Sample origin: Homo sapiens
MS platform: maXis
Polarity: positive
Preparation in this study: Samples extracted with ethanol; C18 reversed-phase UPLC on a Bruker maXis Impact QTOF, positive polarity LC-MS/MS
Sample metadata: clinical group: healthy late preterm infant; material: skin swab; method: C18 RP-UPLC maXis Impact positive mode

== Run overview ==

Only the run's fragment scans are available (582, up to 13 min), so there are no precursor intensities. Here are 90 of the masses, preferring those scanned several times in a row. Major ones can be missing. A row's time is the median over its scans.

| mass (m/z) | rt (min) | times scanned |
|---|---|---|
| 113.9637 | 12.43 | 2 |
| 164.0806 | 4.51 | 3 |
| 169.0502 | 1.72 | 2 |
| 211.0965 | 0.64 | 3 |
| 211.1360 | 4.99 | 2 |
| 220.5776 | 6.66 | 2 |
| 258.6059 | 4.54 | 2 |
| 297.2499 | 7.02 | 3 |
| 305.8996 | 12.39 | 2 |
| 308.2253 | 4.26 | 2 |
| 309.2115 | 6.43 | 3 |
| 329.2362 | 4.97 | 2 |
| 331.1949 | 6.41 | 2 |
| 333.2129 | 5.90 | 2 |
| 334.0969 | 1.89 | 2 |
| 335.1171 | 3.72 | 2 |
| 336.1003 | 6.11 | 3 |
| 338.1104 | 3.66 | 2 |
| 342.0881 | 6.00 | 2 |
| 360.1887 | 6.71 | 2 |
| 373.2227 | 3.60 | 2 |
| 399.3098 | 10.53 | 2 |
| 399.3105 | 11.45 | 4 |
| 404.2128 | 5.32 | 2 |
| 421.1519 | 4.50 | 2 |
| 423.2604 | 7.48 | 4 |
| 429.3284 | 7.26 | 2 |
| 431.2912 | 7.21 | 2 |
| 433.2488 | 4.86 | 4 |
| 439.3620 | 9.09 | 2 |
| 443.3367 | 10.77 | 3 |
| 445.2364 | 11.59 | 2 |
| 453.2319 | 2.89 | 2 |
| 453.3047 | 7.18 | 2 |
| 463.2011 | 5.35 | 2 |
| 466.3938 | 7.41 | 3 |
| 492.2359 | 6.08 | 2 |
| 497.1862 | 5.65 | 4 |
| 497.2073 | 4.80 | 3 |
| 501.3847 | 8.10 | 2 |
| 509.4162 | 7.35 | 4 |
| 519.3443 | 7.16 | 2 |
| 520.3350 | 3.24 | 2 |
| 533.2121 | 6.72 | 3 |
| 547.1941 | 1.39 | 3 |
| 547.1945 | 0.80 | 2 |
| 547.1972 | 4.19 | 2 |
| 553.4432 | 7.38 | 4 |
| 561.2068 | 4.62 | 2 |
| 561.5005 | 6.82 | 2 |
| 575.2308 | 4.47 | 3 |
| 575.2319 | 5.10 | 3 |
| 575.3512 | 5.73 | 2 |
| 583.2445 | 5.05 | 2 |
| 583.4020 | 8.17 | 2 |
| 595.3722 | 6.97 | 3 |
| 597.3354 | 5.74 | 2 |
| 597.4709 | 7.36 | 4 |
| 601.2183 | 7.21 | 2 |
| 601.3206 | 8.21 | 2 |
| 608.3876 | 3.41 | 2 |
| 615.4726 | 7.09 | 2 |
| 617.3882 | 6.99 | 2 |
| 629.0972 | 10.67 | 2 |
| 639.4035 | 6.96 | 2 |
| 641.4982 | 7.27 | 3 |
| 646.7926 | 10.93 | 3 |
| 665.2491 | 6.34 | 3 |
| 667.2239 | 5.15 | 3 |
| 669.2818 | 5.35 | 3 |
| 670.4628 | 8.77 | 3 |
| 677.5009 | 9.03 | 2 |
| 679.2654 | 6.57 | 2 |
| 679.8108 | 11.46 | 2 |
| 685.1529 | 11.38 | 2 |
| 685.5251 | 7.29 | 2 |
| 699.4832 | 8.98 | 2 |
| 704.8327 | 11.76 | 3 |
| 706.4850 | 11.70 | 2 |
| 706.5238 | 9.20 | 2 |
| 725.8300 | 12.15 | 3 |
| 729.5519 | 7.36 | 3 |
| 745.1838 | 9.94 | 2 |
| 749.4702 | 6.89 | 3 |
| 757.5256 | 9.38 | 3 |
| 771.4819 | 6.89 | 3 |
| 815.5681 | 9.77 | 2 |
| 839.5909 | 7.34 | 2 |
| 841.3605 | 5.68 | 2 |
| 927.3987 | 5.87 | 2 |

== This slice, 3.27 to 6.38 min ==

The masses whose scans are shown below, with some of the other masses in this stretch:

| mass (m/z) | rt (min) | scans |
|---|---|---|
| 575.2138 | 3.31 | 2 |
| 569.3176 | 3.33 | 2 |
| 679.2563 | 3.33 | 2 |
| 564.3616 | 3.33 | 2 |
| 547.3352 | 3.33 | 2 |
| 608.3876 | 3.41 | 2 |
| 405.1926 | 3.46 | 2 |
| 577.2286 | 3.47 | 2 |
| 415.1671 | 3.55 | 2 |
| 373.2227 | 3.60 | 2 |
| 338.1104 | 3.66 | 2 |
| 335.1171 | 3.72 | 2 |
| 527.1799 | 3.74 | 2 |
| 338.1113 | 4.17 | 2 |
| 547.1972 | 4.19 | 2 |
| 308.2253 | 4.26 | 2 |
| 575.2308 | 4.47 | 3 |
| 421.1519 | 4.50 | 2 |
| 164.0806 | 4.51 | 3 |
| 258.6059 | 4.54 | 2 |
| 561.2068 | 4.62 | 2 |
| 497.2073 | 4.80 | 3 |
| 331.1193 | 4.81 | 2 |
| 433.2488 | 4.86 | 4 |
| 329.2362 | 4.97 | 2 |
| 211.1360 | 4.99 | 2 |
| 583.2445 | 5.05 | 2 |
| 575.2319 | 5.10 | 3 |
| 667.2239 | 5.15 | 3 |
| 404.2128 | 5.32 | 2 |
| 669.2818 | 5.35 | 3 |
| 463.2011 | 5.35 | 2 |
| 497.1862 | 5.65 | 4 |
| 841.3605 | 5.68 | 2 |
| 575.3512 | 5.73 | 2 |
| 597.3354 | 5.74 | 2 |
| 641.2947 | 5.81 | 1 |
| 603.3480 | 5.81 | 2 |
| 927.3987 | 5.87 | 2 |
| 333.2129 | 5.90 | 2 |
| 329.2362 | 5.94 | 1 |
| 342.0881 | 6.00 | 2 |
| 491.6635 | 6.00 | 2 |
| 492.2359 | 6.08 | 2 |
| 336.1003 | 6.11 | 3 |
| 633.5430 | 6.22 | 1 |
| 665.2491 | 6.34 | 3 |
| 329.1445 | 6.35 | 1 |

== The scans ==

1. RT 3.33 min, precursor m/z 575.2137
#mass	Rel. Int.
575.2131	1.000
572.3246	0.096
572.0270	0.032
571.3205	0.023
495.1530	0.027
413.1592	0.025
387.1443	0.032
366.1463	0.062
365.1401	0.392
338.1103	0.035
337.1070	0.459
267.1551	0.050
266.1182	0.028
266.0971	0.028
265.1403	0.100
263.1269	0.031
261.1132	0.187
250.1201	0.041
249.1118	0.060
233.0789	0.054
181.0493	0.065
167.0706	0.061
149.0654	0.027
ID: Likely Lyoniside, COc1cc(C2c3c(cc(OC)c(O)c3OC)CC(CO)C2COC2OCC(O)C(O)C2O)cc(OC)c1O or a close isomer (C27H36O12, [M+Na]+). This scan alone may not settle the call.
Chance of each structure for C27H36O12 [M+Na]+:
Lyoniside, COc1cc(C2c3c(cc(OC)c(O)c3OC)CC(CO)C2COC2OCC(O)C(O)C2O)cc(OC)c1O, p=21%
COc1cc(C2c3c(cc(OC)c(OC4OCC(O)C(O)C4O)c3OC)CC(CO)C2CO)cc(OC)c1O, p=4%
none of these, p=75%
Assigned peaks:
m/z 167.0706 C9H11O3+
m/z 265.1403 C13H22NaO4+
m/z 267.1551 C13H24NaO4+
m/z 337.1070 C18H18NaO5+
m/z 575.2131 precursor

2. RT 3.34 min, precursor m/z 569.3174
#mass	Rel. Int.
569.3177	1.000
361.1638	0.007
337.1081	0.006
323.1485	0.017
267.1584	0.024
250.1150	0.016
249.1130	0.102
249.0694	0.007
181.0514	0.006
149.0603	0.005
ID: [M+Na]+ of C24H50O13, probably dodecaethylene glycol, OCCOCCOCCOCCOCCOCCOCCOCCOCCOCCOCCOCCO. Another ion of the same compound would help confirm this.
Assigned peaks:
m/z 149.0603 C9H9O2+
m/z 181.0514 C9H9O4+
m/z 337.1081 C11H22NaO10+
m/z 569.3177 precursor

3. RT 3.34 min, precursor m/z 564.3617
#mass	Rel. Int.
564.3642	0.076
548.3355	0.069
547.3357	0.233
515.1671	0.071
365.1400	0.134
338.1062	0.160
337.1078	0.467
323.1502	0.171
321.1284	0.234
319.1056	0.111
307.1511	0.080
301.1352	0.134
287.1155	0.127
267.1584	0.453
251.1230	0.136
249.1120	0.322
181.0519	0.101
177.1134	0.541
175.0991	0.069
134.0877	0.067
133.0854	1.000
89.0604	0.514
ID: Comes out with scan 2, and together they fit one molecule, C24H50O13, as [M+Na]+ there and [M+NH4]+ here. [M+NH4]+ of C24H50O13, probably dodecaethylene glycol, OCCOCCOCCOCCOCCOCCOCCOCCOCCOCCOCCOCCO.
Chance of each structure for C24H50O13 [M+NH4]+:
dodecaethylene glycol, OCCOCCOCCOCCOCCOCCOCCOCCOCCOCCOCCOCCO, p=83%
none of these, p=17%
Assigned peaks:
m/z 89.0604 C4H9O2+ (*CCOCCO)
m/z 133.0854 C6H13O3+ (*CCOCCOCCO)
m/z 177.1134 C8H17O4+ (*CCOCCOCCOCCO)
m/z 249.1120 C14H17O4+
m/z 267.1584 C15H23O4+
m/z 547.3357 C24H51O13+
m/z 564.3642 precursor

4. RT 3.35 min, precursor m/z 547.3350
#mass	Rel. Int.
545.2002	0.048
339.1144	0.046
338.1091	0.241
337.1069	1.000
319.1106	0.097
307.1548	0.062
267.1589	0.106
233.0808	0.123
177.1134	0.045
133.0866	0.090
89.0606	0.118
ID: Comes out with scan 2, and together they fit one molecule, C24H50O13, as [M+Na]+ there and [M+H]+ here. That would make the ion C24H51O13+.

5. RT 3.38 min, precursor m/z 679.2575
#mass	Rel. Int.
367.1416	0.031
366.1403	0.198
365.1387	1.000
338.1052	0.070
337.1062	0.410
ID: Best ion formula, uncertain: C38H40NaO10+. Another ion of the same compound would help confirm this.

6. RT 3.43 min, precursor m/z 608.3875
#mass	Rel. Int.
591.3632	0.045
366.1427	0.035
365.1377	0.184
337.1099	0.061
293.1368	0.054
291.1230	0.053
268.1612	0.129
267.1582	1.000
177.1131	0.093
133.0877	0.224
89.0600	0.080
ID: Tentatively HO-PEG13-OH, OCCOCCOCCOCCOCCOCCOCCOCCOCCOCCOCCOCCOCCO (C26H54O14, [M+NH4]+).
Chance of each structure for C26H54O14 [M+NH4]+:
HO-PEG13-OH, OCCOCCOCCOCCOCCOCCOCCOCCOCCOCCOCCOCCOCCO, p=69%
none of these, p=31%
Assigned peaks:
m/z 89.0600 C4H9O2+
m/z 133.0877 C6H13O3+
m/z 177.1131 C8H17O4+
m/z 267.1582 C15H23O4+
m/z 291.1230 C16H19O5+
m/z 293.1368 C16H21O5+
m/z 591.3632 C26H55O14+

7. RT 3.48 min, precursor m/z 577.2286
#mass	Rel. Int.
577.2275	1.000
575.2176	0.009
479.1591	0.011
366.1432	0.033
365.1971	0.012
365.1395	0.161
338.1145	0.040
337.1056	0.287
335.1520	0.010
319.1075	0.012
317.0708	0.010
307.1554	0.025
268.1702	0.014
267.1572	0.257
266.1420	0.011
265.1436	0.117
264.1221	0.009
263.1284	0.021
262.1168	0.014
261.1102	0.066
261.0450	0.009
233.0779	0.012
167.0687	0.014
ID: Tentatively Ssioriside, COc1cc(CC(CO)C(COC2OCC(O)C(O)C2O)Cc2cc(OC)c(O)c(OC)c2)cc(OC)c1O or a related isomer (C27H38O12, [M+Na]+). Another ion of the same compound would help confirm this.
Assigned peaks:
m/z 233.0779 C11H14NaO4+
m/z 337.1056 C18H18NaO5+
m/z 577.2275 precursor

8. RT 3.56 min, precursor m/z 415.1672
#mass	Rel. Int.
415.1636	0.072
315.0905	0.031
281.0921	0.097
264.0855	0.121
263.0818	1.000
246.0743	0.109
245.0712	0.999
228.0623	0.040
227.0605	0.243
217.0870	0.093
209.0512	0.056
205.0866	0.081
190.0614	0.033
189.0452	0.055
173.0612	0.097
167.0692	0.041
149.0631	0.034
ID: Candidate ion formulas, none certain: C22H27N2O4S+, score 0.18.

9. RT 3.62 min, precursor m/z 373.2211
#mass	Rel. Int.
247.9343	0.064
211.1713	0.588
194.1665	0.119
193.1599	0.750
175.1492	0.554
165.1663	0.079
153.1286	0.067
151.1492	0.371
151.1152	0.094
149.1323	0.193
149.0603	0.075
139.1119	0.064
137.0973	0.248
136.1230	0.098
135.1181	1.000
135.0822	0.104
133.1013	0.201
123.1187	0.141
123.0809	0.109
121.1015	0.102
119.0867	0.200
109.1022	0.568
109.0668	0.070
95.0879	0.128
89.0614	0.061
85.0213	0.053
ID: Ion C19H33O7+, likely [M+H]+ of C19H32O7; structure open.
Chance of each structure for C19H32O7 [M+H]+:
CC1=CC(=O)CC(C)(C)C1CCC(C)OC1OC(CO)C(O)C(O)C1O, p=12%
none of these, p=88%
Assigned peaks:
m/z 89.0614 C4H9O2+
m/z 109.0668 C7H9O+
m/z 109.1022 C8H13+
m/z 119.0867 C9H11+
m/z 121.1015 C9H13+
m/z 123.0809 C8H11O+
m/z 123.1187 C9H15+
m/z 133.1013 C10H13+
m/z 135.0822 C9H11O+
m/z 135.1181 C10H15+
m/z 137.0973 C9H13O+
m/z 139.1119 C9H15O+
m/z 149.0603 C9H9O2+
m/z 149.1323 C11H17+
m/z 151.1492 C11H19+
m/z 153.1286 C10H17O+
m/z 175.1492 C13H19+
m/z 193.1599 C13H21O+
m/z 211.1713 C13H23O2+

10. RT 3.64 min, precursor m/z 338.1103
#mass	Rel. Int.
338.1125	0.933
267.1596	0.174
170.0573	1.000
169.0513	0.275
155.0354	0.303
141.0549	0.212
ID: Candidate ion formulas, none certain: C12H20NO10+, score 0.10.

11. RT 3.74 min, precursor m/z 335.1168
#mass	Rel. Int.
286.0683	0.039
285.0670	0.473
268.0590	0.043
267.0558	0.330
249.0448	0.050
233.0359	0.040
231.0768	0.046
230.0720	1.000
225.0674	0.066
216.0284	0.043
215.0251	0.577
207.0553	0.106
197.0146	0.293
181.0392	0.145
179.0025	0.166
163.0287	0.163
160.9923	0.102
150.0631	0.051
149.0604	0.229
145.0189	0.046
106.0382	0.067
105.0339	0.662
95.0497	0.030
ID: Reads as metal adduct ion.

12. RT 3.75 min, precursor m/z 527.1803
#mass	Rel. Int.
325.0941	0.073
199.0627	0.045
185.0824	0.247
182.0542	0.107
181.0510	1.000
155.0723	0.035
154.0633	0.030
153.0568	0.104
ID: Tentatively COc1cc(C(=O)OCC2OC(Oc3cc(OC)c(OC)c(OC)c3)C(O)C(O)C2O)cc(OC)c1O or a related isomer (C24H30O13, [M+H]+).
Chance of each structure for C24H30O13 [M+H]+:
COc1cc(C(=O)OCC2OC(Oc3cc(OC)c(OC)c(OC)c3)C(O)C(O)C2O)cc(OC)c1O, p=12%
COc1cc(OC)c(OC2OC(COC(=O)c3cc(OC)c(O)c(OC)c3)C(O)C(O)C2O)c(OC)c1 (in silico), p=4%
none of these, p=84%
Assigned peaks:
m/z 153.0568 C8H9O3+
m/z 181.0510 C9H9O4+
m/z 185.0824 C9H13O4+
m/z 199.0627 C9H11O5+
m/z 325.0941 C15H17O8+

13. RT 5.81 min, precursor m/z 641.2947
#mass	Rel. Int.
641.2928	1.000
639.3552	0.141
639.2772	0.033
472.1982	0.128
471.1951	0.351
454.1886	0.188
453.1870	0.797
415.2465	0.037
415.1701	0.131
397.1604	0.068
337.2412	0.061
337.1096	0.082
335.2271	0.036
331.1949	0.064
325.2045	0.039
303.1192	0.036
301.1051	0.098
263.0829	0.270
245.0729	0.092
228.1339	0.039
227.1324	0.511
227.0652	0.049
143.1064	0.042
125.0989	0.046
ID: Best ion formula, uncertain: C30H50KO12+.
Assigned peaks:
m/z 143.1064 C8H15O2+
m/z 245.0729 C16H14K+
m/z 325.2045 C18H29O5+
m/z 331.1949 C20H27O4+
m/z 337.2412 C20H33O4+
m/z 397.1604 C18H30KO7+
m/z 415.1701 C18H32KO8+
m/z 415.2465 C20H40KO6+
m/z 453.1870 C21H34KO8+
m/z 471.1951 C21H36KO9+
m/z 641.2928 precursor

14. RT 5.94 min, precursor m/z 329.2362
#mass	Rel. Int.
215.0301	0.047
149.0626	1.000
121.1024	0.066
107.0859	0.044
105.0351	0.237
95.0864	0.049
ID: Best ion formula, uncertain: C18H33O5+. Another ion of the same compound would help confirm this. Some main peaks are unassigned, so the spectrum may be mixed.

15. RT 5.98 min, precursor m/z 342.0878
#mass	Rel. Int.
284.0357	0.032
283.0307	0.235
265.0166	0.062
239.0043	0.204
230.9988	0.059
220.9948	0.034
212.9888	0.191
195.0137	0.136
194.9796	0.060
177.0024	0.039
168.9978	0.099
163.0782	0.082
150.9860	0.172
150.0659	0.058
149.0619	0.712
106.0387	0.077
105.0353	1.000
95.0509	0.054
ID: Fragments with one fitting formula: 95.0509 C6H7O+.

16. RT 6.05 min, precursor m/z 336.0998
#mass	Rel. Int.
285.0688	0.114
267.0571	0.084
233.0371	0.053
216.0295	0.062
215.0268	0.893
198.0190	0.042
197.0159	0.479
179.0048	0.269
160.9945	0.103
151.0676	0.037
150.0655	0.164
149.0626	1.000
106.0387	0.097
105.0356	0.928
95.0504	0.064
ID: Candidate ion formulas, none certain: C15H18N3O4S+, score 0.09.

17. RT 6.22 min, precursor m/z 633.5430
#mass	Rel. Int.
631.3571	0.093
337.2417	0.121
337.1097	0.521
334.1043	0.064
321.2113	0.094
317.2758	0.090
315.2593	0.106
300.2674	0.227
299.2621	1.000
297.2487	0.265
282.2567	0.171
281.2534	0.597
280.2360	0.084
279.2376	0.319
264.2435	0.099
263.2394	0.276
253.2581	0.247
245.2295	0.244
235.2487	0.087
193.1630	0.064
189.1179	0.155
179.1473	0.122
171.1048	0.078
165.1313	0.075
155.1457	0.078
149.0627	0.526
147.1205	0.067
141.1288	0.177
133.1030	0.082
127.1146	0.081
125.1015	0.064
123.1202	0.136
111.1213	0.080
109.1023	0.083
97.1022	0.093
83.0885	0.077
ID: Fragments with one fitting formula: 109.1023 C8H13+, 97.1022 C7H13+.

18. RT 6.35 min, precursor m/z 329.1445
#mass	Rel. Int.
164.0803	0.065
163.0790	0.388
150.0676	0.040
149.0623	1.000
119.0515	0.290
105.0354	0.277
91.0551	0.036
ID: Candidate ion formulas, none certain: C17H21N4OS+, score 0.25.

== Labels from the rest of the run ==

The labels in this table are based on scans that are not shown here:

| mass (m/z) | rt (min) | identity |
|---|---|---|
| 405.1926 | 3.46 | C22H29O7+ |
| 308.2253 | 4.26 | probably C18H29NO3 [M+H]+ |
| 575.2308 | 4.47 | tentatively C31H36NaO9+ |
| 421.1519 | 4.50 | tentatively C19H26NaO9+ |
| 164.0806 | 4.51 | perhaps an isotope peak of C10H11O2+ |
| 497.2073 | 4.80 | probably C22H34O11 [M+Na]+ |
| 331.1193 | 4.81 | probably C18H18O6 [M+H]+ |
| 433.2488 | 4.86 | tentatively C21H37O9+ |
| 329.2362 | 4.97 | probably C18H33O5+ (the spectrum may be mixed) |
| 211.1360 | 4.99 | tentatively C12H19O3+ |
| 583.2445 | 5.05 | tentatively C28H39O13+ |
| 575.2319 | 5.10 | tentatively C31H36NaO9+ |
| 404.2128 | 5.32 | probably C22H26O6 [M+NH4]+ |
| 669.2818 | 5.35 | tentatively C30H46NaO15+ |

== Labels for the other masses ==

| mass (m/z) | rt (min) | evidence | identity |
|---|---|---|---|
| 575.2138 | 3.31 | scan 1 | likely Lyoniside or an isomer, C27H36O12 [M+Na]+ |
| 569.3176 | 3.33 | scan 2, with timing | probably [M+Na]+ of the molecule that gives 564.3616 (likely dodecaethylene glycol), usually a lab contaminant |
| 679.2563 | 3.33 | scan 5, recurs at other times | tentatively C38H40NaO10+ (perhaps background, or a peak's tail) |
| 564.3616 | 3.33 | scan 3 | likely dodecaethylene glycol, C24H50O13 [M+NH4]+, usually a lab contaminant |
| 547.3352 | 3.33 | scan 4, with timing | probably [M+H]+ of the molecule that gives 564.3616 (likely dodecaethylene glycol), usually a lab contaminant |
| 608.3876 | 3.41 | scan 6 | tentatively HO-PEG13-OH, C26H54O14 [M+NH4]+, usually a lab contaminant |
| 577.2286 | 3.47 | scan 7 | tentatively Ssioriside or an isomer, C27H38O12 [M+Na]+ |
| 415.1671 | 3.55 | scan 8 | unknown |
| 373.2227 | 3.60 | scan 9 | probably C19H32O7 [M+H]+ |
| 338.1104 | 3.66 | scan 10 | unknown |
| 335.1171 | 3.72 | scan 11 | probably a metal adduct ion |
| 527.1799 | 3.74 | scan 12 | tentatively COc1cc(C(=O)OCC2OC(Oc3cc(OC)c(OC)c(OC)c3)C(O)C(O)C2O)cc(OC)c1O or an isomer, C24H30O13 [M+H]+ |
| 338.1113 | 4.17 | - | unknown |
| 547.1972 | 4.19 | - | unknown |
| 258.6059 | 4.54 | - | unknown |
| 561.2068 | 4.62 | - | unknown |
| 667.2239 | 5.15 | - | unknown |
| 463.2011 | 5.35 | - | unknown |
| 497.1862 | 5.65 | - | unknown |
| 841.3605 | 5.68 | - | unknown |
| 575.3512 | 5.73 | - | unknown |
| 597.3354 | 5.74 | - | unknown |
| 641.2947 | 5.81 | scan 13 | tentatively C30H50KO12+ |
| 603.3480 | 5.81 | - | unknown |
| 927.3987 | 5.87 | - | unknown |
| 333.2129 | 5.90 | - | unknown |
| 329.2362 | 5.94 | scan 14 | tentatively C18H33O5+ (the spectrum may be mixed) |
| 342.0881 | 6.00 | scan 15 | unknown |
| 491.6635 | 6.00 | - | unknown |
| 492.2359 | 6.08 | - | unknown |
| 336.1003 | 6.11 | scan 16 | unknown |
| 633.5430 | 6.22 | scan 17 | unknown |
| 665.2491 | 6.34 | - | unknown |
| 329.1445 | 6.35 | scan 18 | unknown |

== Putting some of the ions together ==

- At 3.33 min, 3 masses probably come from one molecule, likely dodecaethylene glycol (C24H50O13), usually a lab contaminant: 564.3616 [M+NH4]+, 547.3352 [M+H]+ and 569.3176 [M+Na]+.